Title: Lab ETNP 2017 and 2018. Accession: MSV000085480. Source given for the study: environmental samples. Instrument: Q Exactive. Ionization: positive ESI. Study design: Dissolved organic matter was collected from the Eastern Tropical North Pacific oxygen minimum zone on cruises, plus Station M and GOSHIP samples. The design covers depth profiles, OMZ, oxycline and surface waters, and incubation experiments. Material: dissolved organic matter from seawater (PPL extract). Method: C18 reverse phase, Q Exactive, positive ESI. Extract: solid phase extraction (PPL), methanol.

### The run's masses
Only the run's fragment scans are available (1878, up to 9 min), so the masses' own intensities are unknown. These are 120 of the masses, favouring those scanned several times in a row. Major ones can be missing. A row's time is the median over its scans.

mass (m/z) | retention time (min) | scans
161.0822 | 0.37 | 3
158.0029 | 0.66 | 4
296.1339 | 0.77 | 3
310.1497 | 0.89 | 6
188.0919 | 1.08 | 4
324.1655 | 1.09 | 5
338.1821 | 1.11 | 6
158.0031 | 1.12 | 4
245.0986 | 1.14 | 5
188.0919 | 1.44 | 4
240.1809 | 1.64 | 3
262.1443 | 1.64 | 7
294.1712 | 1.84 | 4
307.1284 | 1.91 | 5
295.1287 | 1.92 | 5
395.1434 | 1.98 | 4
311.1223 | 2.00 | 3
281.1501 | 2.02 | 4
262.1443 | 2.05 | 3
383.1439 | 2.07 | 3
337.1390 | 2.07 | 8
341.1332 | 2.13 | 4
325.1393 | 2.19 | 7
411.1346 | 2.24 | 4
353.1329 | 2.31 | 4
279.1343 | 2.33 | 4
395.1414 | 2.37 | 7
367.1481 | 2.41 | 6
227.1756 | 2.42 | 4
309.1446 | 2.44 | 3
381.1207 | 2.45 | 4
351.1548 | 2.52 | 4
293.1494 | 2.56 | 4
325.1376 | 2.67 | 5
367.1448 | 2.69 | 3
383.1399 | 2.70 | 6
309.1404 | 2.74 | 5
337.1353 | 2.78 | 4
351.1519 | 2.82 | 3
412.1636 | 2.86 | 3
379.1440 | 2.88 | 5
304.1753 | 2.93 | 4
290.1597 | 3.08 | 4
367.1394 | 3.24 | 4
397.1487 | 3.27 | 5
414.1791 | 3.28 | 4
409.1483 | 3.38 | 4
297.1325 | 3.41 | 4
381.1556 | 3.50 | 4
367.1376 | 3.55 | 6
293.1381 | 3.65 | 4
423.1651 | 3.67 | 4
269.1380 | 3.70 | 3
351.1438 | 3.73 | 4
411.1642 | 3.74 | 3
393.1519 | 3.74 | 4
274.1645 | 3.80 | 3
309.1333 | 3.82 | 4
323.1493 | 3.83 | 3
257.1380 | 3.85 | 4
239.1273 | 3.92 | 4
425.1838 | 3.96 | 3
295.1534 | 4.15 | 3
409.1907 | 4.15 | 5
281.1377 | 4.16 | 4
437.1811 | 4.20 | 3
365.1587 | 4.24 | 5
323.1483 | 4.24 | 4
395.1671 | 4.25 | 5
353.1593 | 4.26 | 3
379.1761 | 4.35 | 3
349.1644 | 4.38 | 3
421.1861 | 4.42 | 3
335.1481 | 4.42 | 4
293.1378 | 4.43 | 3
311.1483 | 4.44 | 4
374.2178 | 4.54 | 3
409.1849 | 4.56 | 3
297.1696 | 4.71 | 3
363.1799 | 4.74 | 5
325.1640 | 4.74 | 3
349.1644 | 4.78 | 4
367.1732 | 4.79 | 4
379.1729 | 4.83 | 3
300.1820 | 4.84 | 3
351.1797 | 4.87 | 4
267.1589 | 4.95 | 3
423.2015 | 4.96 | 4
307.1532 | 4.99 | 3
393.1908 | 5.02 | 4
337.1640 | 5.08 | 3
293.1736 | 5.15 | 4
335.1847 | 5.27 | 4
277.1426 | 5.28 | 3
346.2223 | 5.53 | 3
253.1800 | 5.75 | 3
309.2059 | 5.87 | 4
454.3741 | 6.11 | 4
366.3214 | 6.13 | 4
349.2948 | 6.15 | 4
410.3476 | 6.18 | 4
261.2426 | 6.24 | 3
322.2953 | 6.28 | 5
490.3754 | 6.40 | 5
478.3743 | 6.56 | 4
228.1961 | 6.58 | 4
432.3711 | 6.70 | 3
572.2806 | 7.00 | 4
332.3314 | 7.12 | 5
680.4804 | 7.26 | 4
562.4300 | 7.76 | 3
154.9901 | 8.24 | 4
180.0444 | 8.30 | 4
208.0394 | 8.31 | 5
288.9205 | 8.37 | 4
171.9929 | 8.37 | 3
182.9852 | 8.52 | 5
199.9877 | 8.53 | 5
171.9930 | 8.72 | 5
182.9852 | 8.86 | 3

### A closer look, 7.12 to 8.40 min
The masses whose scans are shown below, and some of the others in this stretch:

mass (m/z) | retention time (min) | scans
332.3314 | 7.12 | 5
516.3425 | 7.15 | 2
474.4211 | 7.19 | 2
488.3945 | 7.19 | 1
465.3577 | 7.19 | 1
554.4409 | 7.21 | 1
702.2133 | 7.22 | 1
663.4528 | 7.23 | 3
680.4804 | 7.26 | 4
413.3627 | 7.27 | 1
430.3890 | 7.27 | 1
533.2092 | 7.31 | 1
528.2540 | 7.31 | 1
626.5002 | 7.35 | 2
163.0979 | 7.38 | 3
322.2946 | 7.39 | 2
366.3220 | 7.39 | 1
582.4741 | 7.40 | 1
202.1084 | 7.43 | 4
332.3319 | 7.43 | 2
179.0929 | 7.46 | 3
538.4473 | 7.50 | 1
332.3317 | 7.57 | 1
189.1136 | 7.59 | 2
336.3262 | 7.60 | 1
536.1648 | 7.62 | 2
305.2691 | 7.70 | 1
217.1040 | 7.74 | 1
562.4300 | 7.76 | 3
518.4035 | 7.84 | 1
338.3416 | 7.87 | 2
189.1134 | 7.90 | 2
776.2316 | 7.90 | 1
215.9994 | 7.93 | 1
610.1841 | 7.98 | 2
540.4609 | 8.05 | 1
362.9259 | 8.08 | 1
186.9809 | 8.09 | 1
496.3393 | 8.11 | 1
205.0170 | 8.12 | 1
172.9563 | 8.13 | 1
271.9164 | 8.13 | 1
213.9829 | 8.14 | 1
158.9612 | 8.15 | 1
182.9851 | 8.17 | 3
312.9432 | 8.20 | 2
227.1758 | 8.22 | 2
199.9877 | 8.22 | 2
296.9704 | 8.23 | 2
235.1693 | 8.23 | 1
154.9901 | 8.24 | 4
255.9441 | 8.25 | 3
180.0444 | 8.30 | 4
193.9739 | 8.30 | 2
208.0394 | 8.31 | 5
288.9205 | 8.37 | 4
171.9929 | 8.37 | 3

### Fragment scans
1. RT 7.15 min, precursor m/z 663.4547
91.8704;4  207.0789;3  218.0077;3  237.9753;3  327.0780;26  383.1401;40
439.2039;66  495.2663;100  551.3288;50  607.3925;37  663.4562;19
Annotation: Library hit: Tris(2,4-di-tert-butylphenyl)phosphate; C42H63O4P; [M+H]+; CC(C)(C)c1ccc(OP(=O)(Oc2ccc(C(C)(C)C)cc2C(C)(C)C)Oc2ccc(C(C)(C)C)cc2C(C)(C)C)c(C(C)(C)C)c1.
Peaks: m/z 383.1401 C22H24O4P+ | m/z 439.2039 C26H32O4P+ | m/z 495.2663 C30H40O4P+ (loss of C12H24) | m/z 551.3288 C34H48O4P+ (loss of C8H16) | m/z 607.3925 C38H56O4P+ (loss of C4H8) | m/z 663.4562 C42H64O4P+ (precursor)

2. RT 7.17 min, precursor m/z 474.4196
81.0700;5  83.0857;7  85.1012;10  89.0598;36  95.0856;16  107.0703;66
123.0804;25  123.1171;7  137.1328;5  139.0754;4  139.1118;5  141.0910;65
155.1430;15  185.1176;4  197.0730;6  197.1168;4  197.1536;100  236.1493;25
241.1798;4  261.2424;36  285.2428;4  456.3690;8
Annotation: Low-mass fragments fit 155.1430 C10H19O+, 141.0910 C8H13O2+, 139.1118 C9H15O+, 137.1328 C10H17+, 123.1171 C9H15+, 107.0703 C4H11O3+, 95.0856 C7H11+, 89.0598 C4H9O2+, 85.1012 C6H13+, 83.0857 C6H11+, 81.0700 C6H9+. Commonly read as 89.0598 (polyethylene glycol unit), though other structures fit.

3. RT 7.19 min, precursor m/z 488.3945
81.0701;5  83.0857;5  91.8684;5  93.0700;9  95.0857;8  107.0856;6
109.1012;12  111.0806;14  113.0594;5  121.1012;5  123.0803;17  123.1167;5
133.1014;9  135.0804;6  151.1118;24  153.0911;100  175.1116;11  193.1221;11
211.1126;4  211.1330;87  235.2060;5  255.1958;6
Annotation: Likely formula C27H50O6 ([M+NH4]+, ion C27H54NO6+).
Peaks: m/z 81.0701 C6H9+ | m/z 83.0857 C6H11+ | m/z 93.0700 C7H9+ | m/z 95.0857 C7H11+ | m/z 107.0856 C8H11+ | m/z 109.1012 C8H13+ | m/z 111.0806 C7H11O+ | m/z 113.0594 C6H9O2+ | m/z 123.1167 C9H15+ | m/z 133.1014 C10H13+ | m/z 135.0804 C9H11O+ | m/z 151.1118 C10H15O+ | m/z 153.0911 C9H13O2+ | m/z 175.1116 C12H15O+ | m/z 193.1221 C12H17O2+ | m/z 211.1126 C15H15O+ | m/z 211.1330 C12H19O3+ | m/z 235.2060 C16H27O+ | m/z 255.1958 C15H27O3+

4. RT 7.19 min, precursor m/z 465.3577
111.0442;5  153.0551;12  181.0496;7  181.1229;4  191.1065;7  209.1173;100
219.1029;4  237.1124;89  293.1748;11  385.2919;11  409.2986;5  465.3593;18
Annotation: Ranked ion formulas (unconfirmed): C28H49O5+ 0.89. The first would be C28H48O5 as [M+H]+. Assuming C28H49O5+: fragment formulas: 293.1748 C17H25O4+, 237.1124 C13H17O4+, 209.1173 C12H17O3+, 191.1065 C12H15O2+, 181.1229 C11H17O2+, 181.0496 C9H9O4+, 153.0551 C8H9O3+, 111.0442 C6H7O2+.

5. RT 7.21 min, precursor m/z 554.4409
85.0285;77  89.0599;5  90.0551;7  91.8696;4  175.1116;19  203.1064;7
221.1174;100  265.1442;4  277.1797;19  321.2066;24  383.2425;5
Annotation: Likely formula C32H56O6 ([M+NH4]+, ion C32H60NO6+).
Peaks: m/z 85.0285 C4H5O2+ | m/z 175.1116 C12H15O+ | m/z 203.1064 C13H15O2+ | m/z 221.1174 C13H17O3+ | m/z 265.1442 C15H21O4+ | m/z 277.1797 C17H25O3+ | m/z 383.2425 C21H35O6+ (loss of C11H25N)

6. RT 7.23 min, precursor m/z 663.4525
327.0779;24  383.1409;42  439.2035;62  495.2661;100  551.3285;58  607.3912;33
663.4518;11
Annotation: Tris(2,4-di-tert-butylphenyl)phosphate, C42H63O4P, [M+H]+, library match (level 2). SMILES CC(C)(C)c1ccc(OP(=O)(Oc2ccc(C(C)(C)C)cc2C(C)(C)C)Oc2ccc(C(C)(C)C)cc2C(C)(C)C)c(C(C)(C)C)c1.
Peaks: m/z 383.1409 C22H24O4P+ | m/z 439.2035 C26H32O4P+ | m/z 495.2661 C30H40O4P+ (loss of C12H24) | m/z 551.3285 C34H48O4P+ (loss of C8H16) | m/z 607.3912 C38H56O4P+ (loss of C4H8) | m/z 663.4518 C42H64O4P+ (precursor)

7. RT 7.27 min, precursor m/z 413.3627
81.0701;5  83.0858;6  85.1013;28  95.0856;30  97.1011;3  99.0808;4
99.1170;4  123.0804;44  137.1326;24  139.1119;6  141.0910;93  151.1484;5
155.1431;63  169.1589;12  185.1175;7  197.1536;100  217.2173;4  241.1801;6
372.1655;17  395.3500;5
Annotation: Likely formula C25H48O4 ([M+H]+, ion C25H49O4+).
Peaks: m/z 81.0701 C6H9+ | m/z 83.0858 C6H11+ | m/z 85.1013 C6H13+ | m/z 95.0856 C7H11+ | m/z 99.0808 C6H11O+ | m/z 137.1326 C10H17+ | m/z 139.1119 C9H15O+ | m/z 141.0910 C8H13O2+ | m/z 151.1484 C11H19+ | m/z 155.1431 C10H19O+ | m/z 169.1589 C11H21O+ | m/z 185.1175 C10H17O3+ | m/z 197.1536 C12H21O2+ | m/z 241.1801 C14H25O3+ (loss of C11H24O)

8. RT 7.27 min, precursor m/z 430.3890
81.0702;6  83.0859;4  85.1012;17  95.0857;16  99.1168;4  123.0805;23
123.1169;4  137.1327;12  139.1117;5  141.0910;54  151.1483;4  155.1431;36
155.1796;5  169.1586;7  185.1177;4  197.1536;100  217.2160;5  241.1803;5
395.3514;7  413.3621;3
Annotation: Comes out with scan 7, and together they fit one molecule, C25H48O4, as [M+H]+ there and [M+NH4]+ here. That would make the ion C25H52NO4+.
Peaks: m/z 81.0702 C6H9+ | m/z 83.0859 C6H11+ | m/z 85.1012 C6H13+ | m/z 95.0857 C7H11+ | m/z 99.1168 C7H15+ | m/z 137.1327 C10H17+ | m/z 139.1117 C9H15O+ | m/z 141.0910 C8H13O2+ | m/z 155.1431 C10H19O+ | m/z 155.1796 C11H23+ | m/z 169.1586 C11H21O+ | m/z 185.1177 C10H17O3+ | m/z 197.1536 C12H21O2+ | m/z 217.2160 C13H29O2+ | m/z 395.3514 C25H47O3+ (loss of H2O + NH3)

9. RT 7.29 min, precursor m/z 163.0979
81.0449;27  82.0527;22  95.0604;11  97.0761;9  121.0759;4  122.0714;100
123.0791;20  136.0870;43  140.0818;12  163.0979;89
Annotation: Composition C8H11N4+; not identified further.
Peaks: m/z 81.0449 C4H5N2+ (loss of C4H6N2) | m/z 95.0604 C5H7N2+ (loss of C3H4N2) | m/z 97.0761 C5H9N2+ (loss of C3H2N2) | m/z 122.0714 C6H8N3+ (loss of C2H3N) | m/z 136.0870 C7H10N3+ (loss of HCN) | m/z 163.0979 C8H11N4+ (precursor)

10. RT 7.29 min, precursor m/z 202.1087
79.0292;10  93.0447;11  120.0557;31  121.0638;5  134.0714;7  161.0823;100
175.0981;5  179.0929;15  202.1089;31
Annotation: Composition C10H12N5+; not identified further.
Peaks: m/z 79.0292 C4H3N2+ (loss of C6H9N3) | m/z 93.0447 C5H5N2+ (loss of C5H7N3) | m/z 120.0557 C6H6N3+ (loss of C4H6N2) | m/z 134.0714 C7H8N3+ (loss of C3H4N2) | m/z 161.0823 C8H9N4+ (loss of C2H3N) | m/z 175.0981 C9H11N4+ (loss of HCN) | m/z 202.1089 C10H12N5+ (precursor)

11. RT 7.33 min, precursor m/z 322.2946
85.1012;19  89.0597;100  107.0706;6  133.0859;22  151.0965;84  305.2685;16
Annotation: [M+NH4]+ of C17H36O4; a weak lead is 2-[2-(2-undecoxyethoxy)ethoxy]ethanol, CCCCCCCCCCCOCCOCCOCCO or something close to it.
Peaks: m/z 85.1012 C6H13+ | m/z 107.0706 C4H11O3+ | m/z 151.0965 C6H15O4+ (loss of C11H25N) | m/z 305.2685 C17H37O4+ (loss of NH3)

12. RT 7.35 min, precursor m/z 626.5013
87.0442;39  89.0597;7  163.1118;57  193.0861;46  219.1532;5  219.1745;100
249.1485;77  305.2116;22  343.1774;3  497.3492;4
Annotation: Likely formula C36H64O7 ([M+NH4]+, ion C36H68NO7+).
Peaks: m/z 87.0442 C4H7O2+ | m/z 163.1118 C11H15O+ | m/z 193.0861 C11H13O3+ | m/z 219.1745 C15H23O+ | m/z 249.1485 C15H21O3+ | m/z 305.2116 C19H29O3+ | m/z 497.3492 C28H49O7+ (loss of C8H19N)
Chance of each structure for C36H64O7 [M+NH4]+: CCCCCCCCCCCOCCOCCOCCOCCOC(=O)CCc1cc(C(C)(C)C)c(O)c(C(C)(C)C)c1 (in silico) 0.15 | something else 0.85

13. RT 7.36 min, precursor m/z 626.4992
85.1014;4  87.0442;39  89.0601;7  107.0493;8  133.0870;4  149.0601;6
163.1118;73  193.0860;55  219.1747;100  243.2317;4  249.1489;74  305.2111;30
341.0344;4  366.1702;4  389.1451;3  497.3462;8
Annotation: Composition C36H68NO7+; not identified further.
Peaks: m/z 85.1014 C6H13+ | m/z 87.0442 C4H7O2+ | m/z 107.0493 C7H7O+ | m/z 149.0601 C9H9O2+ | m/z 163.1118 C11H15O+ | m/z 193.0860 C11H13O3+ | m/z 219.1747 C15H23O+ | m/z 249.1489 C15H21O3+ | m/z 305.2111 C19H29O3+ | m/z 497.3462 C28H49O7+ (loss of C8H19N)

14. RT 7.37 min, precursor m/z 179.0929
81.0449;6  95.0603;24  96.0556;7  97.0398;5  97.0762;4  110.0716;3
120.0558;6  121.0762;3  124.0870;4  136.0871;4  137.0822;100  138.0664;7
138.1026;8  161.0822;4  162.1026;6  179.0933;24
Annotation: Composition C8H11N4O+; not identified further.
Peaks: m/z 81.0449 C4H5N2+ (loss of C4H6N2O) | m/z 95.0603 C5H7N2+ (loss of C3H4N2O) | m/z 96.0556 C4H6N3+ (loss of C4H5NO) | m/z 97.0398 C4H5N2O+ (loss of C4H6N2) | m/z 97.0762 C5H9N2+ (loss of C3H2N2O) | m/z 120.0558 C6H6N3+ (loss of C2H5NO) | m/z 136.0871 C7H10N3+ (loss of HNCO) | m/z 137.0822 C6H9N4+ (loss of C2H2O) | m/z 138.0664 C6H8N3O+ (loss of C2H3N) | m/z 161.0822 C8H9N4+ (loss of H2O) | m/z 179.0933 C8H11N4O+ (precursor)

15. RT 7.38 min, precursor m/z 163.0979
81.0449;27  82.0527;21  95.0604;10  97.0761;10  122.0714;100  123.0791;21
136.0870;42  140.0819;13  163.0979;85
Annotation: Composition C8H11N4+; not identified further.
Peaks: m/z 81.0449 C4H5N2+ (loss of C4H6N2) | m/z 95.0604 C5H7N2+ (loss of C3H4N2) | m/z 97.0761 C5H9N2+ (loss of C3H2N2) | m/z 122.0714 C6H8N3+ (loss of C2H3N) | m/z 136.0870 C7H10N3+ (loss of HCN) | m/z 163.0979 C8H11N4+ (precursor)

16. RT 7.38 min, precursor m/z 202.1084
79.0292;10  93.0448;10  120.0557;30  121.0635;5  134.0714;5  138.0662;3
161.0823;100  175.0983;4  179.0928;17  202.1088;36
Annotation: Composition C10H12N5+; not identified further.
Peaks: m/z 79.0292 C4H3N2+ (loss of C6H9N3) | m/z 93.0448 C5H5N2+ (loss of C5H7N3) | m/z 120.0557 C6H6N3+ (loss of C4H6N2) | m/z 134.0714 C7H8N3+ (loss of C3H4N2) | m/z 161.0823 C8H9N4+ (loss of C2H3N) | m/z 202.1088 C10H12N5+ (precursor)

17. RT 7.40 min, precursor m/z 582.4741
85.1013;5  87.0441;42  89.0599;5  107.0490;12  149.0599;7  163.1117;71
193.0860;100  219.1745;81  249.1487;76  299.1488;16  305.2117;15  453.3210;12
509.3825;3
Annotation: Likely formula C34H60O6 ([M+NH4]+, ion C34H64NO6+). Class: Fatty Acyls.
Peaks: m/z 85.1013 C6H13+ | m/z 87.0441 C4H7O2+ | m/z 107.0490 C7H7O+ | m/z 149.0599 C9H9O2+ | m/z 163.1117 C11H15O+ | m/z 193.0860 C11H13O3+ | m/z 219.1745 C15H23O+ | m/z 249.1487 C15H21O3+ | m/z 299.1488 C15H23O6+ | m/z 305.2117 C19H29O3+ | m/z 453.3210 C26H45O6+ (loss of C8H19N)
Chance of each structure for C34H60O6 [M+NH4]+: CCCCCCCCCCCOCCOCCOCCOC(=O)CCc1cc(C(C)(C)C)c(O)c(C(C)(C)C)c1 (in silico) 0.15 | something else 0.85

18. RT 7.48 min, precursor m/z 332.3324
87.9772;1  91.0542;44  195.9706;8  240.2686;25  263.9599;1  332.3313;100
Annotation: Benzyl-dimethyl-tetradecylammonium, CCCCCCCCCCCCCC[N+](C)(C)Cc1ccccc1 or a close isomer (C23H42N, [M]+). Class: Benzene and substituted derivatives.
Peaks: m/z 91.0542 C7H7+ | m/z 240.2686 C16H34N+ (loss of C7H8) | m/z 332.3313 C23H42N+ (precursor)

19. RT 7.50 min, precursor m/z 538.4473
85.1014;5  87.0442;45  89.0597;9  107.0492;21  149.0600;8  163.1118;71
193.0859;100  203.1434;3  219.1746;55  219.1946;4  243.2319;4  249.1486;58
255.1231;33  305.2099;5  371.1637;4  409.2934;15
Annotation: Likely formula C32H56O5 ([M+NH4]+, ion C32H60NO5+). Class: Fatty Acyls.
Peaks: m/z 85.1014 C6H13+ | m/z 87.0442 C4H7O2+ | m/z 107.0492 C7H7O+ | m/z 149.0600 C9H9O2+ | m/z 163.1118 C11H15O+ | m/z 193.0859 C11H13O3+ | m/z 219.1746 C15H23O+ | m/z 219.1946 C12H27O3+ | m/z 249.1486 C15H21O3+ | m/z 255.1231 C13H19O5+ | m/z 409.2934 C24H41O5+ (loss of C8H19N)
Chance of each structure for C32H56O5 [M+NH4]+: CCCCCCCCCCCOCCOCCOC(=O)CCc1cc(C(C)(C)C)c(O)c(C(C)(C)C)c1 (in silico) 0.17 | something else 0.83

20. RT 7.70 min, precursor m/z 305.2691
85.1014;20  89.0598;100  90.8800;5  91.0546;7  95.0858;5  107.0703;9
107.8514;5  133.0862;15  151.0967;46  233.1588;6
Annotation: [M+H]+ of C17H36O4; a weak lead is 2-[2-(2-undecoxyethoxy)ethoxy]ethanol, CCCCCCCCCCCOCCOCCOCCO or something close to it.
Peaks: m/z 85.1014 C6H13+ | m/z 91.0546 C7H7+ | m/z 95.0858 C7H11+ | m/z 107.0703 C4H11O3+ (loss of C13H26O) | m/z 151.0967 C6H15O4+ (loss of C11H22)
Chance of each structure for C17H36O4 [M+H]+: 2-[2-(2-undecoxyethoxy)ethoxy]ethanol, CCCCCCCCCCCOCCOCCOCCO 0.36 | 2-[2-[2-(8-methyldecoxy)ethoxy]ethoxy]ethanol, CCC(C)CCCCCCCOCCOCCOCCO 0.04 | 2-[2-[2-(2-methyldecoxy)ethoxy]ethoxy]ethanol, CCCCCCCCC(C)COCCOCCOCCO 0.03 | something else 0.57

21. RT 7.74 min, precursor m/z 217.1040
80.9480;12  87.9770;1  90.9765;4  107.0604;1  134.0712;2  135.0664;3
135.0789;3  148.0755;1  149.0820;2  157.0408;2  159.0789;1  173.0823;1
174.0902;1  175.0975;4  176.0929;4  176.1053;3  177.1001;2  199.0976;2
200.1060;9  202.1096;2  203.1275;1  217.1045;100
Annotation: Low-mass fragments fit 135.0664 C6H7N4+, 134.0712 C7H8N3+, 107.0604 C6H7N2+.

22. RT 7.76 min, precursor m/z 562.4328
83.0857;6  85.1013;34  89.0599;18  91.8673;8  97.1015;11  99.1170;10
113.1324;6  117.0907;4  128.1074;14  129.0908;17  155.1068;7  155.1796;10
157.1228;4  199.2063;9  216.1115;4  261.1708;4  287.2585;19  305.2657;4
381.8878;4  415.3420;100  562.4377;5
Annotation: Likely formula C30H56O8 ([M+NH4]+, ion C30H60NO8+).
Peaks: m/z 83.0857 C6H11+ | m/z 85.1013 C6H13+ | m/z 97.1015 C7H13+ | m/z 99.1170 C7H15+ | m/z 113.1324 C8H17+ | m/z 117.0907 C6H13O2+ | m/z 129.0908 C7H13O2+ | m/z 155.1068 C9H15O2+ | m/z 155.1796 C11H23+ | m/z 157.1228 C9H17O2+ | m/z 199.2063 C13H27O+ | m/z 261.1708 C13H25O5+ | m/z 287.2585 C17H35O3+ | m/z 415.3420 C24H47O5+ (loss of C6H13NO3) | m/z 562.4377 C30H60NO8+ (precursor)

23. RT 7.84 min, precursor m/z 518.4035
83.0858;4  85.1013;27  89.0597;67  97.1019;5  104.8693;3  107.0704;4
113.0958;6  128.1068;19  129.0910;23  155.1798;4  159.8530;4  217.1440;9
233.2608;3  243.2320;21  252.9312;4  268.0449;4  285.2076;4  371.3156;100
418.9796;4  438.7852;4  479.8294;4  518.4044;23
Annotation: Likely formula C28H52O7 ([M+NH4]+, ion C28H56NO7+).
Peaks: m/z 83.0858 C6H11+ | m/z 85.1013 C6H13+ | m/z 97.1019 C7H13+ | m/z 113.0958 C7H13O+ | m/z 129.0910 C7H13O2+ | m/z 155.1798 C11H23+ | m/z 217.1440 C11H21O4+ | m/z 243.2320 C15H31O2+ | m/z 371.3156 C22H43O4+ (loss of C6H13NO3) | m/z 518.4044 C28H56NO7+ (precursor)

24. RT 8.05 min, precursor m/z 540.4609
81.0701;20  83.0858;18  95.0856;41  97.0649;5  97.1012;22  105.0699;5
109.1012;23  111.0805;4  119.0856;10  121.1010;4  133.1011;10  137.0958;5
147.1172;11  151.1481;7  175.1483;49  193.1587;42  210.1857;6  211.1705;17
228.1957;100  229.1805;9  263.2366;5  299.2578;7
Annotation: Tentative composition C32H62NO5+.
Peaks: m/z 81.0701 C6H9+ | m/z 83.0858 C6H11+ | m/z 95.0856 C7H11+ | m/z 97.0649 C6H9O+ | m/z 97.1012 C7H13+ | m/z 105.0699 C8H9+ | m/z 109.1012 C8H13+ | m/z 111.0805 C7H11O+ | m/z 119.0856 C9H11+ | m/z 133.1011 C10H13+ | m/z 137.0958 C9H13O+ | m/z 147.1172 C11H15+ | m/z 151.1481 C11H19+ | m/z 175.1483 C13H19+ | m/z 193.1587 C13H21O+ | m/z 210.1857 C13H24NO+ | m/z 228.1957 C13H26NO2+ | m/z 229.1805 C13H25O3+ | m/z 263.2366 C18H31O+ | m/z 299.2578 C18H35O3+

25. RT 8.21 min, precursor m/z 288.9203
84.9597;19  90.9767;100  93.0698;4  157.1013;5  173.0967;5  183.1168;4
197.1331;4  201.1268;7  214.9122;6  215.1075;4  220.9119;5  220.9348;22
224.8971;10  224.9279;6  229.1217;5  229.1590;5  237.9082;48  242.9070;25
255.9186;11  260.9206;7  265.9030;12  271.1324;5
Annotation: Likely inorganic or metal-containing ion.

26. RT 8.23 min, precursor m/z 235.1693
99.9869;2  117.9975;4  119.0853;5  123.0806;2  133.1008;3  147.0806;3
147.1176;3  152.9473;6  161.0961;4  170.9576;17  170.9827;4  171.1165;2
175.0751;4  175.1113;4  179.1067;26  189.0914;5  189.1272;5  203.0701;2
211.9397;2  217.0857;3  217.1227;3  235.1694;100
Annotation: Composition C15H23O2+; not identified further.
Peaks: m/z 119.0853 C9H11+ (loss of C6H12O2) | m/z 133.1008 C10H13+ (loss of C5H10O2) | m/z 147.0806 C10H11O+ (loss of C5H12O) | m/z 147.1176 C11H15+ (loss of C4H8O2) | m/z 161.0961 C11H13O+ (loss of C4H10O) | m/z 171.1165 C13H15+ | m/z 175.1113 C12H15O+ (loss of C3H8O) | m/z 179.1067 C11H15O2+ (loss of C4H8) | m/z 189.1272 C13H17O+ (loss of C2H6O) | m/z 235.1694 C15H23O2+ (precursor)
Chance of each structure for C15H22O2 [M+H]+: Petasol, C=C(C)C1CC2(C)C(=CC1=O)CCC(O)C2C 0.31 | Hydroxyisopatchoulenone, C=C(C)C1CCC(C)C2CC(=O)C(C)=C2C1O 0.05 | something else 0.64

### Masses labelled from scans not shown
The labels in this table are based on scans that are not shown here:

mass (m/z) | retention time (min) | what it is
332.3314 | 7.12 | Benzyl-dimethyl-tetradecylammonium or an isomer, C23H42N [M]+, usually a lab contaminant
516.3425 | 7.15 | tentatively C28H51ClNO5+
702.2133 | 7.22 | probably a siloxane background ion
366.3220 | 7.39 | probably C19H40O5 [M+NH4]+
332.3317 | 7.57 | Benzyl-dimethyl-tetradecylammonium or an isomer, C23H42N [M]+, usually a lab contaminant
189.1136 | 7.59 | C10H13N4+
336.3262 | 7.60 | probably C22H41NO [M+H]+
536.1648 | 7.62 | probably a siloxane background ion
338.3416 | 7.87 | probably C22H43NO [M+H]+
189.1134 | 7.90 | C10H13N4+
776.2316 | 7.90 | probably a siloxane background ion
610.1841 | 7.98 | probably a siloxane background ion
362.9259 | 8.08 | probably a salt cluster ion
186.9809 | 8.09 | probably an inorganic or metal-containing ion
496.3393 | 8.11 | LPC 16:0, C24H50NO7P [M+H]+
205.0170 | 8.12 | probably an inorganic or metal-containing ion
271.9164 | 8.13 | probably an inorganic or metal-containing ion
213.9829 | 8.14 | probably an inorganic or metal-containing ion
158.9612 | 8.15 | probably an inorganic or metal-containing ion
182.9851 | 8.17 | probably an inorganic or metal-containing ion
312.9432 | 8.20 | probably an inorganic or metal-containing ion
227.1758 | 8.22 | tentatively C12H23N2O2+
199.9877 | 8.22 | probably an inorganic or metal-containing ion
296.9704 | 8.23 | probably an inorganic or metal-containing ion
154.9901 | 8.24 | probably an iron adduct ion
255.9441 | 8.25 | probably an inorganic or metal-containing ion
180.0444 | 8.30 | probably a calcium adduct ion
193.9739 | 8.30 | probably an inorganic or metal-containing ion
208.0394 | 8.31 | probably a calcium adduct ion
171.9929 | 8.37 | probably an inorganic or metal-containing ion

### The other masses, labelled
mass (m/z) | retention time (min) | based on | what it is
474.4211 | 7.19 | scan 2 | unlabelled
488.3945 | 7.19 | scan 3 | probably C27H50O6 [M+NH4]+
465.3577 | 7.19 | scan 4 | unlabelled
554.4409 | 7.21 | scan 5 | probably C32H56O6 [M+NH4]+
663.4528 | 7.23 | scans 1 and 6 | putatively Tris(2,4-di-tert-butylphenyl)phosphate, C42H63O4P [M+H]+, usually a lab contaminant
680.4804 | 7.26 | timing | probably [M+NH4]+ of the molecule that gives 663.4528 (putatively Tris(2,4-di-tert-butylphenyl)phosphate), usually a lab contaminant
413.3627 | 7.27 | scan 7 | probably C25H48O4 [M+H]+
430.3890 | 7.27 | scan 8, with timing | probably [M+NH4]+ of the molecule that gives 413.3627 (C25H48O4)
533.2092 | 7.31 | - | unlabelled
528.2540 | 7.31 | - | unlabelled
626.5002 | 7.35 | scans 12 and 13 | probably C36H64O7 [M+NH4]+
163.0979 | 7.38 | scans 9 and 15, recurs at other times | C8H11N4+ (perhaps background, or a peak's tail)
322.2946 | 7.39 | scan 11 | tentatively 2-[2-(2-undecoxyethoxy)ethoxy]ethanol or an isomer, C17H36O4 [M+NH4]+, usually a lab contaminant
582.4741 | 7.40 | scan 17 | probably C34H60O6 [M+NH4]+
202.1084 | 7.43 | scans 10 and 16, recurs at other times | C10H12N5+ (perhaps background, or a peak's tail)
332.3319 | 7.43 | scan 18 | Benzyl-dimethyl-tetradecylammonium or an isomer, C23H42N [M]+, usually a lab contaminant
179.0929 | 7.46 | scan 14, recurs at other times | C8H11N4O+ (perhaps background, or a peak's tail)
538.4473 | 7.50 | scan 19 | probably C32H56O5 [M+NH4]+
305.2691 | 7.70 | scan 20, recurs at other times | tentatively 2-[2-(2-undecoxyethoxy)ethoxy]ethanol or an isomer, C17H36O4 [M+H]+, usually a lab contaminant (perhaps background, or a peak's tail)
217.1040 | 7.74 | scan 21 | unlabelled
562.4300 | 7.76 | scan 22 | probably C30H56O8 [M+NH4]+
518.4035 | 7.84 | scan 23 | probably C28H52O7 [M+NH4]+
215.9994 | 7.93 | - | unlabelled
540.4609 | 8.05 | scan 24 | tentatively C32H62NO5+
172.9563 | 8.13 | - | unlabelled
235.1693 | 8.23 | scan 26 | C15H23O2+
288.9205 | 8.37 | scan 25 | probably an inorganic or metal-containing ion

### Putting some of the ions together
- At 7.23 min, 2 masses probably come from one molecule, putatively Tris(2,4-di-tert-butylphenyl)phosphate (C42H63O4P), usually a lab contaminant: 663.4528 [M+H]+ and 680.4804 [M+NH4]+.
- At 7.27 min, 2 masses probably come from one molecule, C25H48O4: 413.3627 [M+H]+ and 430.3890 [M+NH4]+.